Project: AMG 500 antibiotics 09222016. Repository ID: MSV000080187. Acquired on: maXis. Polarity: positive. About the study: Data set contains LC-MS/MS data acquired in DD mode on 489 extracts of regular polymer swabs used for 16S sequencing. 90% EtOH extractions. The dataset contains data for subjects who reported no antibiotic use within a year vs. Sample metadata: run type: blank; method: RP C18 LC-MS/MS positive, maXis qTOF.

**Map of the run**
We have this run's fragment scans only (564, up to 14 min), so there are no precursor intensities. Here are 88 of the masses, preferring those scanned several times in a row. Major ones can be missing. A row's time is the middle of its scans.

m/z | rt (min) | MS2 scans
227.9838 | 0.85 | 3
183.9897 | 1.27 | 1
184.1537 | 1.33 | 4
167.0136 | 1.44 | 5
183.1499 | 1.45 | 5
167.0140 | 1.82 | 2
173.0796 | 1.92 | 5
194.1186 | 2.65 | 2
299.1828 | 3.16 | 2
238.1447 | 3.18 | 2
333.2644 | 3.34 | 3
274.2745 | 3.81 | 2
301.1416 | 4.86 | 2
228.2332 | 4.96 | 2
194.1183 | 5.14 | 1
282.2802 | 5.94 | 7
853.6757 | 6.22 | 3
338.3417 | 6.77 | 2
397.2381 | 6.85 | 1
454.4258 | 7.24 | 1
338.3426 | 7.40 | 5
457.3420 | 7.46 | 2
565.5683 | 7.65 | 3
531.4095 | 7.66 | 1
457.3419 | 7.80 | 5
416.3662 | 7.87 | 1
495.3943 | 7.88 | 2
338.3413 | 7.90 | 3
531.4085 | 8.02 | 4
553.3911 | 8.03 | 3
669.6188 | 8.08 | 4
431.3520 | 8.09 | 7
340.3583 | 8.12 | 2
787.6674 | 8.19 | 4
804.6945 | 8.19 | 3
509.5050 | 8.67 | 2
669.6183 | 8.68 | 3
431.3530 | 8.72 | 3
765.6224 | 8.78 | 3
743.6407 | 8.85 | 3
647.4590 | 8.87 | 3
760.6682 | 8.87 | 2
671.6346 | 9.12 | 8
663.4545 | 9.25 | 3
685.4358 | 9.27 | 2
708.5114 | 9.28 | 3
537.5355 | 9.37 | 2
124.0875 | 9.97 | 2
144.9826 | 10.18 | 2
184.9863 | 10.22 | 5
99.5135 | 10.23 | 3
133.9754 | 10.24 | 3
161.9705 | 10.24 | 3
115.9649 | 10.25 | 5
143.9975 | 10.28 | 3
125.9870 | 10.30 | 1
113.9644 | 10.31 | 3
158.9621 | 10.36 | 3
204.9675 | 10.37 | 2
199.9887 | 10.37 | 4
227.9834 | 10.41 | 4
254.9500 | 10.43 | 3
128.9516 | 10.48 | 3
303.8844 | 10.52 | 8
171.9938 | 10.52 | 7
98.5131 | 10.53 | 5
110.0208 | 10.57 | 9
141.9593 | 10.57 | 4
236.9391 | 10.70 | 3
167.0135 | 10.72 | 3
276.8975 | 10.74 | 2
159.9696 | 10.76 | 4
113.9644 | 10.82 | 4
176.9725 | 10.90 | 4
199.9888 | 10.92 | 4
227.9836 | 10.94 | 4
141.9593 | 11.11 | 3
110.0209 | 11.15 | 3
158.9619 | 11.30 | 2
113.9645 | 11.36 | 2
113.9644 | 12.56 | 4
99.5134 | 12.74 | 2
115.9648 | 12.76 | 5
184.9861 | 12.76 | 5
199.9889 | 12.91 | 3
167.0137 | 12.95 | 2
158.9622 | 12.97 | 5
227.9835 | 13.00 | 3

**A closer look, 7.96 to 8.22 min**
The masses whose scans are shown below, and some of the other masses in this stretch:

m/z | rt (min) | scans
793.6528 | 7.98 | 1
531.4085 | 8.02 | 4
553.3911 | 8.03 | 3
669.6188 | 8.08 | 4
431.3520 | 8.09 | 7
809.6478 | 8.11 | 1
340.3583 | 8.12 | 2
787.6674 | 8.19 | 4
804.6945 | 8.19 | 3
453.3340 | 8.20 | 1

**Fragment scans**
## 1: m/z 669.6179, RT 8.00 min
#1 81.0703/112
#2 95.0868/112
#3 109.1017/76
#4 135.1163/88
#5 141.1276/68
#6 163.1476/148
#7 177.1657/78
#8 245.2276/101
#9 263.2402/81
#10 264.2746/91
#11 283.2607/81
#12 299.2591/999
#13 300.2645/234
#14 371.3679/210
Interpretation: Formula candidates: C45H81O3+ 0.77. The first would be C45H80O3 as [M+H]+. If C45H81O3+: assigned ions: 371.3679 C27H47+, 299.2591 C18H35O3+, 245.2276 C18H29+, 163.1476 C12H19+, 141.1276 C9H17O+, 135.1163 C10H15+, 109.1017 C8H13+, 81.0703 C6H9+. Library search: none.

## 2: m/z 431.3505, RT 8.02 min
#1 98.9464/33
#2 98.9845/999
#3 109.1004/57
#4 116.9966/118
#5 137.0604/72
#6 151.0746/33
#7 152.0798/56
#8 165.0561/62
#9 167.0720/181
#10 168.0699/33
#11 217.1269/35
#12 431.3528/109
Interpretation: Ion formula probably C28H47O3+. A better scan would help confirm this. Much of the strong signal is not assigned to this ion.

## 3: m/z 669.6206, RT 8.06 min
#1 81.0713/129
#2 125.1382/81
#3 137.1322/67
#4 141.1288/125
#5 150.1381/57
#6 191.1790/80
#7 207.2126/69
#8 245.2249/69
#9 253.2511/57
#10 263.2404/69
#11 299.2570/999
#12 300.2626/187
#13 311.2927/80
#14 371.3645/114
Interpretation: Formula candidates: C45H81O3+ 0.44. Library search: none.

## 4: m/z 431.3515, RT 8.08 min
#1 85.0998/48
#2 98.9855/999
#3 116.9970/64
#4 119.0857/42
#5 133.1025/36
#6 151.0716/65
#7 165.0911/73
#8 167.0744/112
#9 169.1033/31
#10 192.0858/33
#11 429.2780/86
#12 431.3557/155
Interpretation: Ion formula probably C28H47O3+. A better scan would help confirm this. Much of the strong signal is not assigned to this ion.

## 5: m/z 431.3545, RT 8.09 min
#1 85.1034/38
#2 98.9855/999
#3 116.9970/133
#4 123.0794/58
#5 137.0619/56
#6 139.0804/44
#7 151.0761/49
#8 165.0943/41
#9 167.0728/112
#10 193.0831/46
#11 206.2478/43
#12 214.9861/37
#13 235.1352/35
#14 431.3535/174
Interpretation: Ion formula probably C28H47O3+. A better scan would help confirm this. Much of the strong signal is not assigned to this ion.

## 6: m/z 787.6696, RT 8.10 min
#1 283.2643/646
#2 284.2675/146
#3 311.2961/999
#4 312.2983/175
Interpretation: [M+H]+ of C46H90O9; a weak lead is CCCCCCCCCCCCCCCCCC(=O)OCCOCCOCCOCCOCCOCCOC(=O)CCCCCCCCCCCCCCC or something close to it.
Annotated peaks: 311.2961 C20H39O2+ | 283.2643 C18H35O2+

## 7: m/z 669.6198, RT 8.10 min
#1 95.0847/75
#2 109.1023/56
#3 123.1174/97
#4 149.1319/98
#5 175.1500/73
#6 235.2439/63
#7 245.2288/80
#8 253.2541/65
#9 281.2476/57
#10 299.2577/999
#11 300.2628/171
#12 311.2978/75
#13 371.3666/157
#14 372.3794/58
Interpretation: Formula candidates: C45H81O3+ 0.66. The first would be C45H80O3 as [M+H]+. If C45H81O3+: assigned product ions: 371.3666 C27H47+, 299.2577 C18H35O3+, 281.2476 C18H33O2+, 253.2541 C17H33O+, 149.1319 C11H17+, 123.1174 C9H15+, 95.0847 C7H11+. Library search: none.

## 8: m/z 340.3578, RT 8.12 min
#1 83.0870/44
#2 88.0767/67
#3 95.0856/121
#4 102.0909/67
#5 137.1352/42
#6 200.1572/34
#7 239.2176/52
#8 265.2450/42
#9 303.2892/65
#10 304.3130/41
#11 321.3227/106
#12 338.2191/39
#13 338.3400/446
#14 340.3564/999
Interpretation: Ion formula probably C22H46NO+.

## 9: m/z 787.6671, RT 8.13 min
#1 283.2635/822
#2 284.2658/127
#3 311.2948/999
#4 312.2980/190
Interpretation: [M+H]+ of C46H90O9; a weak lead is CCCCCCCCCCCCCCCCCC(=O)OCCOCCOCCOCCOCCOCCOC(=O)CCCCCCCCCCCCCCC or something close to it.
Annotated peaks: 311.2948 C20H39O2+ | 283.2635 C18H35O2+

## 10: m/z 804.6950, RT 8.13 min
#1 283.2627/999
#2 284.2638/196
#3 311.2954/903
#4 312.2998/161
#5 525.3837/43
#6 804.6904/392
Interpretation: Comes out with scan 6, and the two masses fit one molecule, C46H90O9, as [M+H]+ there and [M+NH4]+ here. [M+NH4]+ of C46H90O9; probably CCCCCCCCCCCCCCCCCC(=O)OCCOCCOCCOCCOCCOCCOC(=O)CCCCCCCCCCCCCCC or a near isomer.
Annotated peaks: 804.6904 C46H94NO9+ (precursor) | 311.2954 C20H39O2+ | 283.2627 C18H35O2+

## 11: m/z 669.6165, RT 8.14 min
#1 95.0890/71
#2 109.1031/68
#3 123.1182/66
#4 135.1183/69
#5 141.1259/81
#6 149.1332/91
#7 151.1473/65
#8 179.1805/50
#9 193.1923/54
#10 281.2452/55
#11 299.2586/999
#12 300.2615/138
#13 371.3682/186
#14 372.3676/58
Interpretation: No confident formula. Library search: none.

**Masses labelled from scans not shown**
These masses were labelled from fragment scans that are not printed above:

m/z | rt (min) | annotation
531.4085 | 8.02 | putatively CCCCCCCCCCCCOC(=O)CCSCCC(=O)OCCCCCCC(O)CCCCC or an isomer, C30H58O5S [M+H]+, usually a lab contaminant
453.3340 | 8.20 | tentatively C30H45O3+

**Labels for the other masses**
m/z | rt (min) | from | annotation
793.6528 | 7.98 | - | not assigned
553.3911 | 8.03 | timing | probably [M+Na]+ of the molecule that gives 531.4085 (putatively CCCCCCCCCCCCOC(=O)CCSCCC(=O)OCCCCCCC(O)CCCCC or an isomer), usually a lab contaminant
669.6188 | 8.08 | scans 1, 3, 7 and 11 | not assigned
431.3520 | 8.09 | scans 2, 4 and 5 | tentatively C28H47O3+ (the spectrum may be mixed)
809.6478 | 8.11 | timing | probably [M+Na]+ of the molecule that gives 804.6945 (C46H90O9), usually a lab contaminant
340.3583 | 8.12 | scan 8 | tentatively C22H46NO+
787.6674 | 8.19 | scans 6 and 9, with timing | probably [M+H]+ of the molecule that gives 804.6945 (C46H90O9), usually a lab contaminant
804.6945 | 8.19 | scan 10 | likely CCCCCCCCCCCCCCCCCC(=O)OCCOCCOCCOCCOCCOCCOC(=O)CCCCCCCCCCCCCCC or an isomer, C46H90O9 [M+NH4]+, usually a lab contaminant

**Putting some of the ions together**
- At 8.02 min, 2 masses probably come from one molecule, putatively CCCCCCCCCCCCOC(=O)CCSCCC(=O)OCCCCCCC(O)CCCCC or an isomer (C30H58O5S), usually a lab contaminant: 531.4085 [M+H]+ and 553.3911 [M+Na]+.
- At 8.19 min, 3 masses probably come from one molecule, likely CCCCCCCCCCCCCCCCCC(=O)OCCOCCOCCOCCOCCOCCOC(=O)CCCCCCCCCCCCCCC or an isomer (C46H90O9), usually a lab contaminant: 804.6945 [M+NH4]+, 787.6674 [M+H]+ and 809.6478 [M+Na]+.